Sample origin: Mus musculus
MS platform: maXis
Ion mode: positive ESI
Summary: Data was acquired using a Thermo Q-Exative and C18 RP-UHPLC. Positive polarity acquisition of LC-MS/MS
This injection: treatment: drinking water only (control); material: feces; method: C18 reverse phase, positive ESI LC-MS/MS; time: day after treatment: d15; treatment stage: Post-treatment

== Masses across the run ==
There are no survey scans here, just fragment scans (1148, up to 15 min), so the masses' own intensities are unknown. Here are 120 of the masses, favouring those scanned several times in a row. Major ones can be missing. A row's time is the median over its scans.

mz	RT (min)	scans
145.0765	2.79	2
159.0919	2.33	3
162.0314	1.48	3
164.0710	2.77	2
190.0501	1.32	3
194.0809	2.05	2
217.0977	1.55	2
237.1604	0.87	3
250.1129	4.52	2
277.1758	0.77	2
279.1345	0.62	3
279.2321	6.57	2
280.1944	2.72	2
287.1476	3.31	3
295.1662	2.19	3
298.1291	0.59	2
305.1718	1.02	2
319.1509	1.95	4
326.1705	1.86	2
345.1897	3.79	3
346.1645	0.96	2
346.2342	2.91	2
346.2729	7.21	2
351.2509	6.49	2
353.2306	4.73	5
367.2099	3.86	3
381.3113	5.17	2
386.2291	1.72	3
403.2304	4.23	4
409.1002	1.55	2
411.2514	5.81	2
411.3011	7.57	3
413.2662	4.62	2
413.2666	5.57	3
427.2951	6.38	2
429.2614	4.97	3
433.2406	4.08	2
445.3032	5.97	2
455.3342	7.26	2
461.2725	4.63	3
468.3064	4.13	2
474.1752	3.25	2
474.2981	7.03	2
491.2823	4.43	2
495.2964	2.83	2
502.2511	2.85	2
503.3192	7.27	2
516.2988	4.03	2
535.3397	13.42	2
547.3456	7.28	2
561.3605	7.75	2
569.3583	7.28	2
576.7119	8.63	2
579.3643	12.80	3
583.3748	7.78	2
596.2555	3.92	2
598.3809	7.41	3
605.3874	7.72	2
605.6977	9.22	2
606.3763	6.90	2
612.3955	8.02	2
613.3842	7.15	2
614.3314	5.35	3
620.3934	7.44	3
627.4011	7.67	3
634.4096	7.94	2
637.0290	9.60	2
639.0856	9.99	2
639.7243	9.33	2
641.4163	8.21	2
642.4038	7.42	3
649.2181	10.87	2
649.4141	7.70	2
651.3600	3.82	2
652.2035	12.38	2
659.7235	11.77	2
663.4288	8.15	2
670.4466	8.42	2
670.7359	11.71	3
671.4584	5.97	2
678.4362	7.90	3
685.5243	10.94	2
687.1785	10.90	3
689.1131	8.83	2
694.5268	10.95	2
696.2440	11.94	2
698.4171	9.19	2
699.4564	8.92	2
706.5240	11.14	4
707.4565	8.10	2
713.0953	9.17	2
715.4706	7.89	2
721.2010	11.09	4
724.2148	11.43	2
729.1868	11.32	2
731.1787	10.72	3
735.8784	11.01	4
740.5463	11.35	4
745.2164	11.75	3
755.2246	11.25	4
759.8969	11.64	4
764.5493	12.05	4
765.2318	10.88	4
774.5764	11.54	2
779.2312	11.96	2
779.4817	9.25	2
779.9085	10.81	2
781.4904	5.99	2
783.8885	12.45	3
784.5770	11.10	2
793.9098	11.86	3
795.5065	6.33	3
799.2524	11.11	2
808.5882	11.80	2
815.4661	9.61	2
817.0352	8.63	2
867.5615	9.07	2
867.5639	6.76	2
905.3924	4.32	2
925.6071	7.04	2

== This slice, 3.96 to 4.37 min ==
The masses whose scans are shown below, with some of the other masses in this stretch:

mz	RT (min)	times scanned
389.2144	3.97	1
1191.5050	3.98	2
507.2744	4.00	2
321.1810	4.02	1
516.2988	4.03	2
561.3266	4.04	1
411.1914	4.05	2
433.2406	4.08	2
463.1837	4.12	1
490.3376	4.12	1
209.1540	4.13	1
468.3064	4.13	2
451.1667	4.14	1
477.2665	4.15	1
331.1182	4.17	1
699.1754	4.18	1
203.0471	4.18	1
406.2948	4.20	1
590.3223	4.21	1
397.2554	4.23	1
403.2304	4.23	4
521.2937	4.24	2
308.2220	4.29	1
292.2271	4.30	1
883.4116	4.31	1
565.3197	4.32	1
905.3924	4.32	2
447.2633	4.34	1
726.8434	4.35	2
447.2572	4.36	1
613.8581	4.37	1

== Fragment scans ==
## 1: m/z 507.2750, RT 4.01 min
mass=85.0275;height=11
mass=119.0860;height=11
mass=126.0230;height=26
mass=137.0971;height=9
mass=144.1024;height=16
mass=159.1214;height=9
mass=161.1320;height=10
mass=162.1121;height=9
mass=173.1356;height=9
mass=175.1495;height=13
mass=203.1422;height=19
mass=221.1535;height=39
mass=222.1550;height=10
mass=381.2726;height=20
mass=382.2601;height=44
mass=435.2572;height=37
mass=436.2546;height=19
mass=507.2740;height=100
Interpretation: Small ions: 137.0971 C9H13O+, 119.0860 C9H11+. No formula scored well. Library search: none.

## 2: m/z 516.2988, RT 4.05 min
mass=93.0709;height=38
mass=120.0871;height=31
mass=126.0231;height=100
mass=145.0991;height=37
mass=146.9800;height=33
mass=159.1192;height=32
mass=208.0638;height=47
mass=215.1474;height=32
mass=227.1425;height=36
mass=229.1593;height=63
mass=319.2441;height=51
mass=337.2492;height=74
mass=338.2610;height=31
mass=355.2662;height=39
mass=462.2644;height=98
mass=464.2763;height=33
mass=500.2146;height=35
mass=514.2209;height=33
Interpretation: Likely formula C26H45NO7S ([M+H]+, ion C26H46NO7S+). Class: Steroids and steroid derivatives.
Peak assignments:
m/z 355.2662 C21H39O2S+
m/z 229.1593 C16H21O+
m/z 227.1425 C16H19O+
m/z 215.1474 C12H23OS+
m/z 208.0638 C7H14NO4S+
m/z 159.1192 C9H19S+
m/z 126.0231 C2H8NO3S+
m/z 93.0709 C7H9+
Chance of each structure for C26H45NO7S [M+H]+:
taurohyocholic acid, CC(CCC(=O)NCCS(=O)(=O)O)C1CCC2C3C(O)C(O)C4CC(O)CCC4(C)C3CCC12C 9%
CC(CCC(=O)NCCS(=O)(=O)O)C1CCC2C3(O)CCC4CC(O)CCC4(C)C3CC(O)C12C 5%
none of these 86%

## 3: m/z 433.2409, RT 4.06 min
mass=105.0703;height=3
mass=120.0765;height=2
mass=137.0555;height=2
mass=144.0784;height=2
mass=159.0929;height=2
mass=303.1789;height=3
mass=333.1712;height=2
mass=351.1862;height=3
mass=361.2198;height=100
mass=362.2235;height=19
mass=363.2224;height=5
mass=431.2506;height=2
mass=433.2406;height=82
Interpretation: Tentative composition C19H38NaO9+.
Chance of each structure for C19H38O9 [M+Na]+:
CCCCOCCOCCOCCOCCOCCOCCOCCC(=O)O 23%
none of these 77%

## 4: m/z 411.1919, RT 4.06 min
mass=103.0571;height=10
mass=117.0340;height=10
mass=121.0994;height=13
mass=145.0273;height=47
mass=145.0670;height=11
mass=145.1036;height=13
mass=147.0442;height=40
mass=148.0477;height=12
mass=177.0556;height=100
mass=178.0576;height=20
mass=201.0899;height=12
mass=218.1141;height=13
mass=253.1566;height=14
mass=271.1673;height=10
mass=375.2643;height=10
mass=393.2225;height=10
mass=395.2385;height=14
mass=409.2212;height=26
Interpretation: Likely formula C23H26N2O5 ([M+H]+, ion C23H27N2O5+).
Peak assignments:
m/z 201.0899 C13H13O2+
m/z 177.0556 C10H9O3+
m/z 147.0442 C9H7O2+
m/z 145.0273 C9H5O2+
m/z 117.0340 C8H5O+
Chance of each structure for C23H26N2O5 [M+H]+:
COc1cc(C=CC(=O)NCCCCNC(=O)C=Cc2ccc(O)cc2)ccc1O 39%
Coumaroyl feruloylputrescine, COc1cc(C=CC(=O)N(CCCCN)C(=O)C=Cc2ccc(O)cc2)ccc1O 4%
none of these 57%

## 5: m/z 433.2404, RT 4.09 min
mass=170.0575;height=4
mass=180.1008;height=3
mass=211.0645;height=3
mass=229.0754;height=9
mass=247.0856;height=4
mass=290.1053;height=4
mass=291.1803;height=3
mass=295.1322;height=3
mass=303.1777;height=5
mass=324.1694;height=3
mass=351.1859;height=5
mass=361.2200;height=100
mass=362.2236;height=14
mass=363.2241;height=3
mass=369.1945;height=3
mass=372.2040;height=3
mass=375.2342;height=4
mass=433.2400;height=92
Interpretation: Tentative composition C19H38NaO9+.
Peak assignments:
m/z 433.2400 precursor
m/z 375.2342 C17H36NaO7+ loss of C2H2O2
Chance of each structure for C19H38O9 [M+Na]+:
CCCCOCCOCCOCCOCCOCCOCCOCCC(=O)O 22%
none of these 78%

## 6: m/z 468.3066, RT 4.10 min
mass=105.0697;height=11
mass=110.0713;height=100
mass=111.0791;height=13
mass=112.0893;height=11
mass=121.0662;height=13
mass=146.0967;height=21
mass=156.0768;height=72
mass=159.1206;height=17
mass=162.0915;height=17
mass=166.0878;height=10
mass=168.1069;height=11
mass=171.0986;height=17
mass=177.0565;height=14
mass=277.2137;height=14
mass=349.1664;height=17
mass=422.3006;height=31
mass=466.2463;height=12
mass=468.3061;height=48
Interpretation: Tentative composition C24H42N3O6+. A better scan would help confirm this.
Peak assignments:
m/z 468.3061 precursor
m/z 422.3006 C23H40N3O4+ loss of CH2O2
m/z 277.2137 C13H29N2O4+
m/z 162.0915 C10H12NO+
m/z 156.0768 C6H10N3O2+
m/z 146.0967 C10H12N+
m/z 110.0713 C5H8N3+
m/z 105.0697 C8H9+

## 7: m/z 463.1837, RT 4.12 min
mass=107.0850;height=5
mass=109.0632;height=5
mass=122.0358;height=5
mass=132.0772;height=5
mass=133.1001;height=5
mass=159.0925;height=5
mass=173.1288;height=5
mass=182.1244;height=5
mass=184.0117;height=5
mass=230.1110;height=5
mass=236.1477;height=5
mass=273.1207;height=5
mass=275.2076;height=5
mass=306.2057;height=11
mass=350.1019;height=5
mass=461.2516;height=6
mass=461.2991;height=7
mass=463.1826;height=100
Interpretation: Composition C24H28N2NaO6+; not identified further. Another ion of the same compound would help confirm this.
Peak assignments:
m/z 463.1826 precursor
m/z 273.1207 C13H18N2NaO3+
m/z 236.1477 C10H22NO5+
m/z 159.0925 C10H11N2+
m/z 133.1001 C10H13+
m/z 132.0772 C7H11NNa+
m/z 109.0632 C5H10NaO+
m/z 107.0850 C8H11+

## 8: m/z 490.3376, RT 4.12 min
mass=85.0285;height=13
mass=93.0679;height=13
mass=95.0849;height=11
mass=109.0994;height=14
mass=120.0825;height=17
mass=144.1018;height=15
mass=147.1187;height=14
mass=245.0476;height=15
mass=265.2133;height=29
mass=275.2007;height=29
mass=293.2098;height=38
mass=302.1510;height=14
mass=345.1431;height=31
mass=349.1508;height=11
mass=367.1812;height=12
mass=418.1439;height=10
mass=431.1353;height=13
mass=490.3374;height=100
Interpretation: Small ions: 85.0285 C4H5O2+. No formula scored well. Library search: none.

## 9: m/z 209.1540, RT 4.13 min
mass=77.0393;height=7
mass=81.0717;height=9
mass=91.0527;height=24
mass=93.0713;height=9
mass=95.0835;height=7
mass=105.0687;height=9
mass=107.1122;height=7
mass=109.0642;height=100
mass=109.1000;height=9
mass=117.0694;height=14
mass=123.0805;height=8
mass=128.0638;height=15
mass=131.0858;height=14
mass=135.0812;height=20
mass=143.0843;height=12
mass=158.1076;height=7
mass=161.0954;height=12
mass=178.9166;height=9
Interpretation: Likely formula C13H20O2 ([M+H]+, ion C13H21O2+).
Peak assignments:
m/z 161.0954 C11H13O+
m/z 143.0843 C11H11+
m/z 135.0812 C9H11O+ loss of C4H10O
m/z 131.0858 C10H11+
m/z 123.0805 C8H11O+ loss of C5H10O
m/z 109.1000 C8H13+
m/z 109.0642 C7H9O+
m/z 105.0687 C8H9+
m/z 77.0393 C6H5+

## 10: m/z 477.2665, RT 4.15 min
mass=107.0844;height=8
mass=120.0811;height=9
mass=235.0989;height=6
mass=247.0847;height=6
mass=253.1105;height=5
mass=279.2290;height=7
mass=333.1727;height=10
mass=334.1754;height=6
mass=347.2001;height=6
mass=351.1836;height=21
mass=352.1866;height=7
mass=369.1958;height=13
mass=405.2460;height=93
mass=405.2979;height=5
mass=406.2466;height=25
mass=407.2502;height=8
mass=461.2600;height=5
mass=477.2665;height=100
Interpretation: Small ions: 120.0811 C8H10N+. No formula scored well. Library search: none.

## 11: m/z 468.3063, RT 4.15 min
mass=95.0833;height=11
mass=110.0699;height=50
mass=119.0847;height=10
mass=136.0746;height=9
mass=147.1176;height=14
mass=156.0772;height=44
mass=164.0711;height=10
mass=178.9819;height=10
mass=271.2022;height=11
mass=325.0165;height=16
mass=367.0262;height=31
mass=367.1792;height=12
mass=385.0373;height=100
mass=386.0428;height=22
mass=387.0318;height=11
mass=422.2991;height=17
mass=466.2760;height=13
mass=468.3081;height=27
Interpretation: Tentative composition C24H42N3O6+. A better scan would help confirm this. Some main peaks are unassigned, so the spectrum may be mixed.

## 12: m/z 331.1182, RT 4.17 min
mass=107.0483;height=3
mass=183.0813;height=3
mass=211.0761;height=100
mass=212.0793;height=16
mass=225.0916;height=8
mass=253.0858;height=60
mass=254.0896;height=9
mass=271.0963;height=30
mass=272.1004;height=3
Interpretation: Tentative composition C18H19O6+.
Peak assignments:
m/z 271.0963 C16H15O4+ loss of C2H4O2
m/z 253.0858 C16H13O3+ loss of C2H6O3
m/z 225.0916 C15H13O2+
m/z 211.0761 C14H11O2+

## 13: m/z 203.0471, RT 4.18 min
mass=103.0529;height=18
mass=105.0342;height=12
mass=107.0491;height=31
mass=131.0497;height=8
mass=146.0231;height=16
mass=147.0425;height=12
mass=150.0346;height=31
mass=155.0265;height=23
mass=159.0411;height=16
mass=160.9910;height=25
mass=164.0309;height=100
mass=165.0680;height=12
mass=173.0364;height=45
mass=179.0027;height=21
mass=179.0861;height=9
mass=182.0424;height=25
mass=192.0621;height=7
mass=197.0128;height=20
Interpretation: Neutral losses: CH2O to 173.0364. No formula scored well. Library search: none.

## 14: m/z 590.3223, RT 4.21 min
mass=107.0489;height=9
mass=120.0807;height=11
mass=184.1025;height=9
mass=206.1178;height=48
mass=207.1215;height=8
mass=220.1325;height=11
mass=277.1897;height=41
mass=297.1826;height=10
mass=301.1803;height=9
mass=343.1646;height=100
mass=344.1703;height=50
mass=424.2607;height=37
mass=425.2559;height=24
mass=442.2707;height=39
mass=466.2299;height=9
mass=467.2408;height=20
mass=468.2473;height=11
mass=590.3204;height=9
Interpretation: Tentative composition C34H44N3O6+.
Peak assignments:
m/z 590.3204 precursor
m/z 468.2473 C26H34N3O5+
m/z 467.2408 C28H35O6+
m/z 466.2299 C26H32N3O5+
m/z 343.1646 C19H23N2O4+
m/z 301.1803 C19H25O3+
m/z 277.1897 C16H25N2O2+
m/z 220.1325 C13H18NO2+
m/z 206.1178 C12H16NO2+
m/z 120.0807 C8H10N+
m/z 107.0489 C7H7O+
Chance of each structure for C34H43N3O6 [M+H]+:
O=C(CCc1ccc(O)cc1)NCCCCN(CCCNC(=O)CCc1ccc(O)cc1)C(=O)CCc1ccc(O)cc1 (in silico) 14%
none of these 86%

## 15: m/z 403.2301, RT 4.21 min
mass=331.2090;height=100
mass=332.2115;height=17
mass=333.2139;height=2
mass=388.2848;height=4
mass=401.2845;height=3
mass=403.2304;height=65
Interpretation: Likely formula C18H36O8 ([M+Na]+, ion C18H36NaO8+).

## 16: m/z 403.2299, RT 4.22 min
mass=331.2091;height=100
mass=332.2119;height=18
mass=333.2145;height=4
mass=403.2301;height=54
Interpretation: Likely formula C18H36O8 ([M+Na]+, ion C18H36NaO8+).

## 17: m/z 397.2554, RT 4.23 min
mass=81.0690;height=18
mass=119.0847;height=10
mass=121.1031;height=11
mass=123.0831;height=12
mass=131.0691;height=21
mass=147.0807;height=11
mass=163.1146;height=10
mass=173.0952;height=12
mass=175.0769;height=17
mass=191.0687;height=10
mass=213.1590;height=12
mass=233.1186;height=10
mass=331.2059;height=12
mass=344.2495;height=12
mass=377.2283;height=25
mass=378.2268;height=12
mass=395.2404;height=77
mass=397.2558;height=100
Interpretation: No formula scored well. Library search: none.

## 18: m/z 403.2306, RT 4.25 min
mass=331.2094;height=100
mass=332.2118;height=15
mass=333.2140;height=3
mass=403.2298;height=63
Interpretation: Likely formula C18H36O8 ([M+Na]+, ion C18H36NaO8+).

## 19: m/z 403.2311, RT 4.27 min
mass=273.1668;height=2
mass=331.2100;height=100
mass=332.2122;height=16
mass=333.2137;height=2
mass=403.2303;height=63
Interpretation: Likely formula C18H36O8 ([M+Na]+, ion C18H36NaO8+).

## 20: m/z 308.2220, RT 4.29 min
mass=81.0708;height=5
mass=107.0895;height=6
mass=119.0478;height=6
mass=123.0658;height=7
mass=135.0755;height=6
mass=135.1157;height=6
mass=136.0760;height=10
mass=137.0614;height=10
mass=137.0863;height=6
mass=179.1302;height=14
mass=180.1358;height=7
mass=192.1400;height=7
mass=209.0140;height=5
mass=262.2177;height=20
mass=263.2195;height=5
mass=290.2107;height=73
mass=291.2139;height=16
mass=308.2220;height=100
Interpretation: Likely formula C18H29NO3 ([M+H]+, ion C18H30NO3+).
Peak assignments:
m/z 308.2220 precursor
m/z 290.2107 C18H28NO2+ loss of H2O
m/z 262.2177 C17H28NO+ loss of CH2O2
m/z 136.0760 C8H10NO+
m/z 135.1157 C10H15+
m/z 119.0478 C8H7O+
m/z 81.0708 C6H9+
Chance of each structure for C18H29NO3 [M+H]+:
O=C(O)CC1(CN2CC3(CCCCC3)CC2=O)CCCCC1 21%
none of these 79%

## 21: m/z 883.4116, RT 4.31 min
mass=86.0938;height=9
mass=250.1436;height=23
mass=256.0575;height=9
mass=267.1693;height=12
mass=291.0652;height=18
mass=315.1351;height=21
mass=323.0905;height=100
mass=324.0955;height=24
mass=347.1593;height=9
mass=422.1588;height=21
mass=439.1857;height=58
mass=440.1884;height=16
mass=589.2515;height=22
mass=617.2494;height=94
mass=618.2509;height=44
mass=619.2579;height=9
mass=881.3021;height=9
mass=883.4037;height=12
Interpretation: [M+H]+ of C49H54N8O8; best candidate, uncertain: Velpatasvir, COCC1CC(c2ncc(-c3ccc4c(c3)COc3cc5c(ccc6nc(C7CCC(C)N7C(=O)C(NC(=O)OC)C(C)C)[nH]c65)cc3-4)[nH]2)N(C(=O)C(NC(=O)OC)c2ccccc2)C1. Another ion of the same compound would help confirm this.
Peak assignments:
m/z 883.4037 precursor
m/z 250.1436 C14H20NO3+

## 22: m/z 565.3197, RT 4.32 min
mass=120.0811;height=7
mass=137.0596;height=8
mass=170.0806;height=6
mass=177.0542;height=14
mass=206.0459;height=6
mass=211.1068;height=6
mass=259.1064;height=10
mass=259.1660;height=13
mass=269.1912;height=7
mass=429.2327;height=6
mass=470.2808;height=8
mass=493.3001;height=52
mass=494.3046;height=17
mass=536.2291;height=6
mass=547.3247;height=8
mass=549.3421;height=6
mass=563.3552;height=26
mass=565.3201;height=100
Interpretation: Small ions: 120.0811 C8H10N+. No formula scored well. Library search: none.

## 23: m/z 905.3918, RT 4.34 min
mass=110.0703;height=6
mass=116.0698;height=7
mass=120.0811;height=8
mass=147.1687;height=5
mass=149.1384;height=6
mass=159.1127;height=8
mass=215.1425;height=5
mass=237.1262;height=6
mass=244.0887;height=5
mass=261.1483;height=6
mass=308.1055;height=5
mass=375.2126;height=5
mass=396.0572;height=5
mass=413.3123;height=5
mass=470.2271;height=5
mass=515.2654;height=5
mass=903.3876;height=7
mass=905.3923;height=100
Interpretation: Comes out with scan 21, and together they fit one molecule, C49H54N8O8, as [M+H]+ there and [M+Na]+ here. [M+Na]+ of C49H54N8O8; best candidate, uncertain: Velpatasvir, COCC1CC(c2ncc(-c3ccc4c(c3)COc3cc5c(ccc6nc(C7CCC(C)N7C(=O)C(NC(=O)OC)C(C)C)[nH]c65)cc3-4)[nH]2)N(C(=O)C(NC(=O)OC)c2ccccc2)C1. A better scan would help confirm this.
Peak assignments:
m/z 261.1483 C16H21O3+
m/z 215.1425 C15H19O+
m/z 159.1127 C7H15N2O2+
m/z 120.0811 C8H10N+
m/z 116.0698 C5H10NO2+
Chance of each structure for C49H54N8O8 [M+Na]+:
Velpatasvir, COCC1CC(c2ncc(-c3ccc4c(c3)COc3cc5c(ccc6nc(C7CCC(C)N7C(=O)C(NC(=O)OC)C(C)C)[nH]c65)cc3-4)[nH]2)N(C(=O)C(NC(=O)OC)c2ccccc2)C1 53%
COCC1CC(c2ncc(-c3ccc4c(c3)COc3cc5c(ccc6[nH]c(C7CC(C)CN7C(=O)C(NC(=O)OC)C(C)C)nc65)cc3-4)[nH]2)N(C(=O)C(NC(=O)OC)c2ccccc2)C1 11%
none of these 36%

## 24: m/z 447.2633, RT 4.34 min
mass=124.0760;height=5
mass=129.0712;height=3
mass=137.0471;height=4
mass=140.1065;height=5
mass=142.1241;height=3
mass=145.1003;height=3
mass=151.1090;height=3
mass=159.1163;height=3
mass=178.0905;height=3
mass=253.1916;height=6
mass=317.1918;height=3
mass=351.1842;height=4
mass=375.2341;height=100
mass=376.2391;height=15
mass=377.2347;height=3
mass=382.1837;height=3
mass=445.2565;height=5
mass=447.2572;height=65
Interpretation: Tentative formulas, best first: C28H35N2O3+, score 0.37. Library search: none.

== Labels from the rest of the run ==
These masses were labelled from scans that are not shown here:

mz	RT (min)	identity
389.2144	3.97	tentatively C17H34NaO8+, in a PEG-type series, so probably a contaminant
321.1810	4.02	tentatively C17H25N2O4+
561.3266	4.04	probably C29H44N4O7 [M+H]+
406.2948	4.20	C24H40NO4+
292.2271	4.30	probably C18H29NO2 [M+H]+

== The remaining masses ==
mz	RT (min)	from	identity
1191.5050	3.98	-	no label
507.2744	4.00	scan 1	no label
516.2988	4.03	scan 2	probably C26H45NO7S [M+H]+
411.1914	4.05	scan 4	probably C23H26N2O5 [M+H]+
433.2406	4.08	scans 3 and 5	tentatively C19H38NaO9+, in a PEG-type series, so probably a contaminant
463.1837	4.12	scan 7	probably C24H28N2NaO6+
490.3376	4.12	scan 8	no label
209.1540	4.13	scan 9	probably C13H20O2 [M+H]+
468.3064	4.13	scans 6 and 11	tentatively C24H42N3O6+
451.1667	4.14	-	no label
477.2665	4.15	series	likely an ethoxylated polymer, in a series with steps of C2H4O
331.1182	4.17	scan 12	tentatively C18H19O6+
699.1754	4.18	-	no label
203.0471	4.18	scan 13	no label
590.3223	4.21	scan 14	tentatively C34H44N3O6+
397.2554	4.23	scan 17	no label
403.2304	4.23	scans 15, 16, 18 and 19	probably C18H36O8 [M+Na]+, in a PEG-type series, so probably a contaminant
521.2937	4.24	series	likely an ethoxylated polymer, in a series with steps of C2H4O
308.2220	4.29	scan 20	probably C18H29NO3 [M+H]+
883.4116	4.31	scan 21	tentatively Velpatasvir, C49H54N8O8 [M+H]+
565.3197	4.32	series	likely an ethoxylated polymer, in a series with steps of C2H4O
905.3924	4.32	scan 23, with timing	probably [M+Na]+ of the molecule that gives 883.4116 (tentatively Velpatasvir)
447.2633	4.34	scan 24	no label
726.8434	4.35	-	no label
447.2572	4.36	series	likely an ethoxylated polymer, in a series with steps of C2H4O
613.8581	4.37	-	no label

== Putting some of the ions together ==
- At 4.31 min, 2 masses probably come from one molecule, tentatively Velpatasvir (C49H54N8O8): 883.4116 [M+H]+ and 905.3924 [M+Na]+.